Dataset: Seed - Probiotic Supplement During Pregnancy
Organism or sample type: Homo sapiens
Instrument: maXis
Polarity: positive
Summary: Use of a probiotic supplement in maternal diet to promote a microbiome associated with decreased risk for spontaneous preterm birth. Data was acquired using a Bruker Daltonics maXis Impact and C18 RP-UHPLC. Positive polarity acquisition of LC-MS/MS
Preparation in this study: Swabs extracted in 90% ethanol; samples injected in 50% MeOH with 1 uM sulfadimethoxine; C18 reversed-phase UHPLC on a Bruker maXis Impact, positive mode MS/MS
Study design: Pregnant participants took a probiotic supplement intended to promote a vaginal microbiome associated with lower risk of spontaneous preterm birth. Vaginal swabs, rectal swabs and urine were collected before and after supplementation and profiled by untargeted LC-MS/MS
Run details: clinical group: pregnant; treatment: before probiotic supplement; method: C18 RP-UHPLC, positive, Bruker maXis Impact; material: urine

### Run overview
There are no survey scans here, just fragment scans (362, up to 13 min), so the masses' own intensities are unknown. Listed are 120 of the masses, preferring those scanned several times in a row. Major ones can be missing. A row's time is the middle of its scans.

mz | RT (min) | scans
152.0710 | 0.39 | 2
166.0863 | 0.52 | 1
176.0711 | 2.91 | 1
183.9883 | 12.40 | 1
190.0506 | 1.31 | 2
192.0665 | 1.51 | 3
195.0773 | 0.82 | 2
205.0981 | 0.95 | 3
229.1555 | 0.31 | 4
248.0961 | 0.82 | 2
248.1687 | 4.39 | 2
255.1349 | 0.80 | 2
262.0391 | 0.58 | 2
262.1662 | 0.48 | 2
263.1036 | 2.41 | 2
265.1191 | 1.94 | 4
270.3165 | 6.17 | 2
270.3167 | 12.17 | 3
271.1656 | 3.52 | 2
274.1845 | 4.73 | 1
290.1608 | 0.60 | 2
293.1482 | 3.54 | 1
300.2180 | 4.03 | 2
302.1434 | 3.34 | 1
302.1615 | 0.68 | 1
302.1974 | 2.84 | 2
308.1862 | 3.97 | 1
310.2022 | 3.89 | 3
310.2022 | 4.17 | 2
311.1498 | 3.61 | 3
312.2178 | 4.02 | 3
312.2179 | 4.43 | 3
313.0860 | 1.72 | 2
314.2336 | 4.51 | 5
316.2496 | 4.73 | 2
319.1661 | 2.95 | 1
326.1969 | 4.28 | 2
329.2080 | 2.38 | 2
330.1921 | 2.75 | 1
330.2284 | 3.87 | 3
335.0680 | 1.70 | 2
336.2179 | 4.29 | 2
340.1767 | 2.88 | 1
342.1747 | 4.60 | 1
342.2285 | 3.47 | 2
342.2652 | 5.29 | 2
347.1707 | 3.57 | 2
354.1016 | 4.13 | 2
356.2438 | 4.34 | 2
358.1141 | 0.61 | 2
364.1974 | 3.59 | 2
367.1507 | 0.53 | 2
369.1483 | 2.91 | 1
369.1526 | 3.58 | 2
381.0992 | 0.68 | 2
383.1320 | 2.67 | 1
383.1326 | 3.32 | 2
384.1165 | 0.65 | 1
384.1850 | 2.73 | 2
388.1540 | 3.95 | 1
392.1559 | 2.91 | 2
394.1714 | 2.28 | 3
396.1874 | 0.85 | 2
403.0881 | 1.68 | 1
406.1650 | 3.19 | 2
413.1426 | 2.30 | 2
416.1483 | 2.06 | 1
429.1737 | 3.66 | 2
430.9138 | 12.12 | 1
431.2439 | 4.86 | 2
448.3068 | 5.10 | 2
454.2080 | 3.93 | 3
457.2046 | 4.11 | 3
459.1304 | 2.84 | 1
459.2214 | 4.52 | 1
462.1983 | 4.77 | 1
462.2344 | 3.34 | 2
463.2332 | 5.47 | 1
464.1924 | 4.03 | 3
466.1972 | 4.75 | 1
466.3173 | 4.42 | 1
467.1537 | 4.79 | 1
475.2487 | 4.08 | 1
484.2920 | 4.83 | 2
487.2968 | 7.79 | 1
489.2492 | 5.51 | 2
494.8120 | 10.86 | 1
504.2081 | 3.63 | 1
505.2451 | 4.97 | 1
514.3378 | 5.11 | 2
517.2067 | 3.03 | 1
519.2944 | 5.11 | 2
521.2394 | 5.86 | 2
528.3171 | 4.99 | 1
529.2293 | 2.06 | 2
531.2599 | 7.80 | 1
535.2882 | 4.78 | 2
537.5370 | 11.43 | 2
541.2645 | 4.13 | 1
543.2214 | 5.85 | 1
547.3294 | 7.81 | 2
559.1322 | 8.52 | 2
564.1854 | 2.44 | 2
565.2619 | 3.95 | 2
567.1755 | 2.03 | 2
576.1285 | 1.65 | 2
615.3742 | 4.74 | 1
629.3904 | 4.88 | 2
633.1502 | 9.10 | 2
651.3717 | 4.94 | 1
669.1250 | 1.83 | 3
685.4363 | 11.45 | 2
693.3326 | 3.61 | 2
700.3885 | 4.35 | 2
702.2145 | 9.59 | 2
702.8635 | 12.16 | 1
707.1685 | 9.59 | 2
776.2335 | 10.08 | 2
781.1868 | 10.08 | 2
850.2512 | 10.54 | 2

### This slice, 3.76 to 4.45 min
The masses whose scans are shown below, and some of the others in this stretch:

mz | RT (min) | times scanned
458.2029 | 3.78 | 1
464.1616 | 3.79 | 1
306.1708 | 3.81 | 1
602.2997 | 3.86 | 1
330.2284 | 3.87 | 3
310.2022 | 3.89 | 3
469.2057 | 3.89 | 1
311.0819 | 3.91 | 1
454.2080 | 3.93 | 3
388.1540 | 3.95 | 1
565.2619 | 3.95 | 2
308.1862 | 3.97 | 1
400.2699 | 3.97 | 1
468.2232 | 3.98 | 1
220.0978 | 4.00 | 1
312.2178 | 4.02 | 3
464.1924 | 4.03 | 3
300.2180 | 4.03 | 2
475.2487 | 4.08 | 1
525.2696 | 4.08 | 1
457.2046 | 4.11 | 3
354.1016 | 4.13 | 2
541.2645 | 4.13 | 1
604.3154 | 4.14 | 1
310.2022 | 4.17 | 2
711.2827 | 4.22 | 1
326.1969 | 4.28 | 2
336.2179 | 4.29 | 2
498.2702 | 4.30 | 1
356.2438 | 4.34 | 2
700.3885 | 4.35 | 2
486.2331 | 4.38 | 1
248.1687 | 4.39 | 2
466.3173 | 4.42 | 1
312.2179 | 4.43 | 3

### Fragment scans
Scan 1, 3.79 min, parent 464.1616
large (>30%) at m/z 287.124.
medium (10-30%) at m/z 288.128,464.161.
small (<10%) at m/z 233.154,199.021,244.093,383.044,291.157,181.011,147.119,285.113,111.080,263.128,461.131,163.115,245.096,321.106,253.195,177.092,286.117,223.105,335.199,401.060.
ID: Unassigned.

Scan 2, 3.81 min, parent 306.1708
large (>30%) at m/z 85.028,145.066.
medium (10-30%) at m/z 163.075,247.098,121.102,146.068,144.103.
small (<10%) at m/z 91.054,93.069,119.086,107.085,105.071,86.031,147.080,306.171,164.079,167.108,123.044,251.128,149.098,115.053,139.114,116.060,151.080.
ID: Composition C17H24NO4+; not identified further. Estimated probability 1.00.
Peaks:
  85.028 = C4H5O2+
  91.054 = C7H7+
  93.069 = C7H9+
  105.071 = C8H9+
  107.085 = C8H11+
  119.086 = C9H11+
  121.102 = C9H13+
  144.103 = C7H14NO2+
  145.066 = C10H9O+
  147.080 = C10H11O+
  163.075 = C10H11O2+
  247.098 = C14H15O4+ (C3H9N lost)
  306.171 = precursor

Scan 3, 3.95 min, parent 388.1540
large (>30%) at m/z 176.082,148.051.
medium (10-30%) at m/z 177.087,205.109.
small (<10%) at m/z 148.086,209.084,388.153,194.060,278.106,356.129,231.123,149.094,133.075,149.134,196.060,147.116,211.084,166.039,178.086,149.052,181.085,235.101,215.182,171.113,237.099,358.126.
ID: [M+H]+ of C19H22ClN5O2; best candidate, uncertain: 4'-hydroxytrazodone, O=c1n(CCCN2CCN(c3ccc(O)c(Cl)c3)CC2)nc2ccccn12. Estimated probability 0.61. Class: Diazinanes.
Peaks:
  148.051 = C7H6N3O+
  176.082 = C9H10N3O+
  205.109 = C10H13N4O+
  209.084 = C11H14ClN2+
  388.153 = precursor
Structure candidates for C19H22ClN5O2 [M+H]+, most likely first:
  4'-hydroxytrazodone, O=c1n(CCCN2CCN(c3ccc(O)c(Cl)c3)CC2)nc2ccccn12 (0.61)
  O=c1n(CCC[N+]2([O-])CCN(c3cccc(Cl)c3)CC2)nc2ccccn12 (0.04)
  something else (0.35)

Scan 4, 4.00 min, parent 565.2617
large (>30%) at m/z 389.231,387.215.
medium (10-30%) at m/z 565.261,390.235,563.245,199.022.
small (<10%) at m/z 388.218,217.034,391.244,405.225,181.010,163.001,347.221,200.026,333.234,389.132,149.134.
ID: Ion C27H42NaO11+, likely [M+Na]+ of C27H42O11; structure open. Estimated probability 0.73.
Peaks:
  199.022 = C6H8NaO6+
  217.034 = C8H9O7+
  387.215 = C21H32NaO5+
  389.231 = C21H34NaO5+
  565.261 = precursor
Structure candidates for C27H42O11 [M+Na]+, most likely first:
  Cortolone-3-glucuronide, CC12CC(OC3OC(C(=O)O)C(O)C(O)C3O)CCC1CCC1C2C(=O)CC2(C)C1CCC2(O)C(O)CO (0.46)
  CC12CCC(O)CC1CCC1C2C(O)CC2(C)C1CCC2(O)C(=O)COC1OC(C(=O)O)C(O)C(O)C1O (0.06)
  CC12CCC(OC3OC(C(=O)O)C(O)C(O)C3O)CC1CCC1C2C(O)CC2(C)C1CCC2(O)C(=O)CO (0.04)
  something else (0.44)

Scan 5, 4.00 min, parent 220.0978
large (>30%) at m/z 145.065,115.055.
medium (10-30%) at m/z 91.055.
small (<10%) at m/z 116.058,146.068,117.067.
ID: Composition C12H14NO3+; not identified further. Estimated probability 1.00.
Peaks:
  91.055 = C7H7+
  115.055 = C9H7+
  145.065 = C10H9O+ (C2H5NO2 lost)

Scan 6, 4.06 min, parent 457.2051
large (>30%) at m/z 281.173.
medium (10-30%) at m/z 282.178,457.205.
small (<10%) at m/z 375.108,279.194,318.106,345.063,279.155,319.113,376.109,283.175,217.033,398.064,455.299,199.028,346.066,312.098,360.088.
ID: Likely metal adduct ion. Estimated probability 0.64.

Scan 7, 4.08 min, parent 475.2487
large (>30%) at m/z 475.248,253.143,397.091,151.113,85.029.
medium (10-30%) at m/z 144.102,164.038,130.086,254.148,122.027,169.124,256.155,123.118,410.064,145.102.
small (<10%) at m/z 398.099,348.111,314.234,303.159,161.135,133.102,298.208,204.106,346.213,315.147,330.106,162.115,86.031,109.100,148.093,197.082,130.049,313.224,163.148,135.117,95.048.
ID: Ion C22H39N2O7S+, likely [M+H]+ of C22H38N2O7S; structure open. Estimated probability 0.79.
Peaks:
  85.029 = C4H5O2+
  109.100 = C8H13+
  122.027 = C3H8NO2S+
  123.118 = C9H15+
  130.049 = C5H8NO3+
  130.086 = C6H12NO2+
  133.102 = C10H13+
  135.117 = C10H15+
  144.102 = C7H14NO2+
  145.102 = C11H13+
  151.113 = C10H15O+
  161.135 = C9H21S+
  163.148 = C12H19+
  164.038 = C5H10NO3S+
  197.082 = C10H13O4+
  204.106 = C9H18NO2S+
  253.143 = C14H21O4+
  256.155 = C13H22NO4+
  314.234 = C20H30N2O+•
  315.147 = C12H27O7S+
  348.111 = C14H22NO7S+
  475.248 = precursor
Structure candidates for C22H38N2O7S [M+H]+, most likely first:
  CCCCCC=CC(CC(=O)OC(CC(=O)[O-])C[N+](C)(C)C)SCC(NC(C)=O)C(=O)O (in silico) (0.17)
  something else (0.83)

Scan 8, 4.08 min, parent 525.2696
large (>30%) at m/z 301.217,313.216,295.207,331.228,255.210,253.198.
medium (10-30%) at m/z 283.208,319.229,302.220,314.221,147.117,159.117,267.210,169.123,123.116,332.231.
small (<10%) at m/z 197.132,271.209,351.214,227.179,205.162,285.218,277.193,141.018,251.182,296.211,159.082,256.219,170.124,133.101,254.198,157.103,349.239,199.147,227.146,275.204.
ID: Ion C27H41O10+, likely [M+H]+ of C27H40O10; structure open. Estimated probability 0.77.
Peaks:
  123.116 = C9H15+
  133.101 = C10H13+
  141.018 = C6H5O4+
  147.117 = C11H15+
  159.082 = C11H11O+
  159.117 = C12H15+
  169.123 = C10H17O2+
  197.132 = C15H17+
  227.179 = C17H23+
  295.207 = C21H27O+
  301.217 = C20H29O2+
  313.216 = C21H29O2+
  331.228 = C21H31O3+
  349.239 = C21H33O4+
Structure candidates for C27H40O10 [M+H]+, most likely first:
  CC12CC(=O)C3C(CCC4CC(O)CCC43C)C1CCC2C(=O)COC1OC(C(=O)O)C(O)C(O)C1O (0.08)
  CC12CC(=O)C3C(CCC4CC(OC5OC(C(=O)O)C(O)C(O)C5O)CCC43C)C1CCC2C(=O)CO (0.07)
  CC12CCC(=O)CC1CCC1C2CCC2(C)C1CCC2(O)C(=O)COC1OC(C(=O)O)C(O)C(O)C1O (in silico) (0.03)
  something else (0.82)

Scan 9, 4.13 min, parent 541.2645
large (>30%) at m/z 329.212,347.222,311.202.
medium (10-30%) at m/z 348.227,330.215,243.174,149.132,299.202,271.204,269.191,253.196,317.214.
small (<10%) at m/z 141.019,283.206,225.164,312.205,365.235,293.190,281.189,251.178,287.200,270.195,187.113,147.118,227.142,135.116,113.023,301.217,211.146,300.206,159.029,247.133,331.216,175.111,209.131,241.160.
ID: [M+H]+ of C27H40O11; a weak lead is CC12CCC(OC3OC(C(=O)O)C(O)C(O)C3O)CC1CCC1C2C(=O)CC2(C)C1CCC2(O)C(=O)CO or something close to it. Estimated probability 0.51. Class: Steroids and steroid derivatives.
Peaks:
  113.023 = C5H5O3+
  141.019 = C6H5O4+
  147.118 = C11H15+
  149.132 = C11H17+
  225.164 = C17H21+
  243.174 = C17H23O+
  253.196 = C19H25+
  269.191 = C19H25O+
  283.206 = C20H27O+
  287.200 = C19H27O2+
  293.190 = C21H25O+
  299.202 = C20H27O2+
  301.217 = C20H29O2+
  311.202 = C21H27O2+
  329.212 = C21H29O3+
  347.222 = C21H31O4+
Structure candidates for C27H40O11 [M+H]+, most likely first:
  CC12CCC(OC3OC(C(=O)O)C(O)C(O)C3O)CC1CCC1C2C(=O)CC2(C)C1CCC2(O)C(=O)CO (0.33)
  CC12CCC(O)CC1CCC1C2C(=O)CC2(C)C1CCC2(O)C(=O)COC1OC(C(=O)O)C(O)C(O)C1O (0.23)
  something else (0.44)

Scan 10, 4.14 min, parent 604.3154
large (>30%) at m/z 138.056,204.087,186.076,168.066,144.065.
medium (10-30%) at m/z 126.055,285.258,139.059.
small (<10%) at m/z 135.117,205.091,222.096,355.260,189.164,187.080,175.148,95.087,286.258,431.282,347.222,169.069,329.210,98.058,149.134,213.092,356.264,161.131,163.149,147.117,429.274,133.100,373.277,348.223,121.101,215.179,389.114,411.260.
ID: Low-mass fragments fit 168.066 C8H10NO3+, 144.065 C6H10NO3+, 138.056 C7H8NO2+, 135.117 C10H15+, 126.055 C6H8NO2+.

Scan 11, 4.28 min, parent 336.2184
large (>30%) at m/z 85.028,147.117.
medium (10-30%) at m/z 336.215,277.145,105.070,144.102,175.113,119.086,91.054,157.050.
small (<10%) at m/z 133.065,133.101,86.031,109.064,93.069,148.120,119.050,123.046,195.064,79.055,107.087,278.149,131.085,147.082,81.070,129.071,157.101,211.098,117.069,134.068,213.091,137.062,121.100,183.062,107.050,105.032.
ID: A weak lead: CAR 12:4, C19H29NO4, [M+H]+. Estimated probability 0.63.
Peaks:
  85.028 = C4H5O2+
  91.054 = C7H7+
  93.069 = C7H9+
  105.070 = C8H9+
  109.064 = C7H9O+
  119.086 = C9H11+
  133.065 = C9H9O+
  133.101 = C10H13+
  144.102 = C7H14NO2+
  147.117 = C11H15+
  157.050 = C7H9O4+
  277.145 = C16H21O4+ (C3H9N lost)
  336.215 = precursor

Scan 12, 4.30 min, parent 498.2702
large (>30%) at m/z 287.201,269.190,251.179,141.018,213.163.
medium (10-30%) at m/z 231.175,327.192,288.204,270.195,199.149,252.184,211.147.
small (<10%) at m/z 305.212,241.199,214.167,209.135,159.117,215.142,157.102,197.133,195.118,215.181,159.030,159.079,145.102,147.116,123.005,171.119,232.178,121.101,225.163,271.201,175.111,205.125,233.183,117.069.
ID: Ion C25H40NO9+, likely [M+NH4]+ of C25H36O9; structure open. Estimated probability 0.90.
Peaks:
  121.101 = C9H13+
  141.018 = C6H5O4+
  145.102 = C11H13+
  157.102 = C12H13+
  159.030 = C6H7O5+
  159.117 = C12H15+
  175.111 = C12H15O+
  197.133 = C15H17+
  199.149 = C15H19+
  213.163 = C16H21+
  215.142 = C15H19O+
  215.181 = C16H23+
  231.175 = C16H23O+
  251.179 = C19H23+
  269.190 = C19H25O+
  287.201 = C19H27O2+
  305.212 = C19H29O3+
Structure candidates for C25H36O9 [M+NH4]+, most likely first:
  11-Oxo-androsterone glucuronide, CC12CC(=O)C3C(CCC4CC(OC5OC(C(=O)O)C(O)C(O)C5O)CCC43C)C1CCC2=O (0.10)
  something else (0.90)

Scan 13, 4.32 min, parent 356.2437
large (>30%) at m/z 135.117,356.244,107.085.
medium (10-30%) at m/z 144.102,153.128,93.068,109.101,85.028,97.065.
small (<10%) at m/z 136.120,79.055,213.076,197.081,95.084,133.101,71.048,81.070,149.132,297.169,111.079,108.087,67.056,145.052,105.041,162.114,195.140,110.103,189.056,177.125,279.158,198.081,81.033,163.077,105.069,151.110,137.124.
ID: Ion C19H34NO5+, likely [M+H]+ of C19H33NO5; structure open. Estimated probability 0.71.
Peaks:
  79.055 = C6H7+
  81.070 = C6H9+
  85.028 = C4H5O2+
  97.065 = C6H9O+
  107.085 = C8H11+
  109.101 = C8H13+
  133.101 = C10H13+
  135.117 = C10H15+
  144.102 = C7H14NO2+
  149.132 = C11H17+
  153.128 = C10H17O+
  197.081 = C10H13O4+
  213.076 = C10H13O5+
  297.169 = C16H25O5+ (C3H9N lost)
  356.244 = precursor

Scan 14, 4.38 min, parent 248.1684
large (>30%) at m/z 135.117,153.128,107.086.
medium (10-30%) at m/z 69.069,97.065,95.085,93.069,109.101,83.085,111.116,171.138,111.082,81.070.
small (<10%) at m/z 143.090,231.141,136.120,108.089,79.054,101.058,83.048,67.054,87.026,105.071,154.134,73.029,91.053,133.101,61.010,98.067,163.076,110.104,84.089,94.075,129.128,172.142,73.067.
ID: Candidate ion formulas, none certain: C12H26NO2S+ 0.59. Under C12H26NO2S+: peaks explained: 231.141 C12H23O2S+, 171.138 C10H19O2+, 153.128 C10H17O+, 143.090 C8H15S+, 135.117 C10H15+, 111.116 C8H15+, 109.101 C8H13+, 107.086 C8H11+, 105.071 C8H9+, 97.065 C6H9O+, 95.085 C7H11+, 87.026 C4H7S+, 83.085 C6H11+, 83.048 C5H7O+, 81.070 C6H9+, 79.054 C6H7+, 69.069 C5H9+, 67.054 C5H7+.

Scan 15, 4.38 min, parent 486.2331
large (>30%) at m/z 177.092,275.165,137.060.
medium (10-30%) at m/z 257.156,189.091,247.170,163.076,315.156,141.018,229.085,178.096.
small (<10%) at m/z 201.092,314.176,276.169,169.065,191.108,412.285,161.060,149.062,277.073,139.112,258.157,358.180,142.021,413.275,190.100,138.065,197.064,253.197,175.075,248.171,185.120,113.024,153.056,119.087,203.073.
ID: Ion C23H36NO10+, likely [M+NH4]+ of C23H32O10; structure open. Estimated probability 0.94.
Peaks:
  137.060 = C8H9O2+
  139.112 = C9H15O+
  141.018 = C6H5O4+
  161.060 = C10H9O2+
  163.076 = C10H11O2+
  169.065 = C12H9O+
  177.092 = C11H13O2+
  189.091 = C12H13O2+
  191.108 = C12H15O2+
  201.092 = C13H13O2+
  229.085 = C14H13O3+
  247.170 = C16H23O2+
  275.165 = C17H23O3+

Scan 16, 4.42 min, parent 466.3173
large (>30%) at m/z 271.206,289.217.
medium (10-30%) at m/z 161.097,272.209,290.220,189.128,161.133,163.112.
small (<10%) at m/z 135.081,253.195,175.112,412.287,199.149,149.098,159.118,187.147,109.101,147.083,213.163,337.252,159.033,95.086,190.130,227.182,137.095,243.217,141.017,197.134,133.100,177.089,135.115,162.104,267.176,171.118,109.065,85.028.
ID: Ion formula probably C26H44NO6+. Estimated probability 0.76.
Peaks:
  95.086 = C7H11+
  109.101 = C8H13+
  135.081 = C9H11O+
  161.097 = C11H13O+
  161.133 = C12H17+
  163.112 = C11H15O+
  175.112 = C12H15O+
  189.128 = C13H17O+
  199.149 = C15H19+
  213.163 = C16H21+
  253.195 = C19H25+
  271.206 = C19H27O+
  289.217 = C19H29O2+
  337.252 = C24H33O+

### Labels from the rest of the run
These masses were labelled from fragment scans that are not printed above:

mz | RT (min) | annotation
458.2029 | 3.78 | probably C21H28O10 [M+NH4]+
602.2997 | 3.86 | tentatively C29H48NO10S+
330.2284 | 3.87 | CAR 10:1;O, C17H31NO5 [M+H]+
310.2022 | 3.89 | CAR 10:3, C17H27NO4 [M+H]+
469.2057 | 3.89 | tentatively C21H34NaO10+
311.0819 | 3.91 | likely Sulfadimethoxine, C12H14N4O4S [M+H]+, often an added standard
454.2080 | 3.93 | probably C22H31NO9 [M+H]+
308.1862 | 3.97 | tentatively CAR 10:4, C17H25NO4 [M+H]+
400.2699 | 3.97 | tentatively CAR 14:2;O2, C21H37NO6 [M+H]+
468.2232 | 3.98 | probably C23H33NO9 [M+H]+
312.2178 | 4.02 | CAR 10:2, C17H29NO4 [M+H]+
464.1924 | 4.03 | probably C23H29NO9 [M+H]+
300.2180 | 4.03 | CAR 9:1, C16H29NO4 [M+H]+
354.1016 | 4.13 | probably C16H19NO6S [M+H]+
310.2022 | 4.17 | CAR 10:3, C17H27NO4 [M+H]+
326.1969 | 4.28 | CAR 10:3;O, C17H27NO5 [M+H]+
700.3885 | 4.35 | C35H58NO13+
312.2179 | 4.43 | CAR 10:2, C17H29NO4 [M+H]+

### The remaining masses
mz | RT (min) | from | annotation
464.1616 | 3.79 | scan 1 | unassigned
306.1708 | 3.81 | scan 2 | C17H24NO4+
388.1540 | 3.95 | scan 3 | tentatively 4'-hydroxytrazodone, C19H22ClN5O2 [M+H]+
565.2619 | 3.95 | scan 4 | probably C27H42O11 [M+Na]+
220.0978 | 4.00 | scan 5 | C12H14NO3+
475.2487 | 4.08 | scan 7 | probably C22H38N2O7S [M+H]+
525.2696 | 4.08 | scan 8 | probably C27H40O10 [M+H]+
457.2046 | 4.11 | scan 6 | probably a metal adduct ion
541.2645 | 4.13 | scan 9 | tentatively CC12CCC(OC3OC(C(=O)O)C(O)C(O)C3O)CC1CCC1C2C(=O)CC2(C)C1CCC2(O)C(=O)CO or an isomer, C27H40O11 [M+H]+
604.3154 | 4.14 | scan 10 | unassigned
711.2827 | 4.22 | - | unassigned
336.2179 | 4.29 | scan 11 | tentatively CAR 12:4, C19H29NO4 [M+H]+
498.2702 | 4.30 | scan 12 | probably C25H36O9 [M+NH4]+
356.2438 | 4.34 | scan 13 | probably C19H33NO5 [M+H]+
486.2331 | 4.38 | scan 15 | probably C23H32O10 [M+NH4]+
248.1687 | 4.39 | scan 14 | unassigned
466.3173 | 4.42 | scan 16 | tentatively C26H44NO6+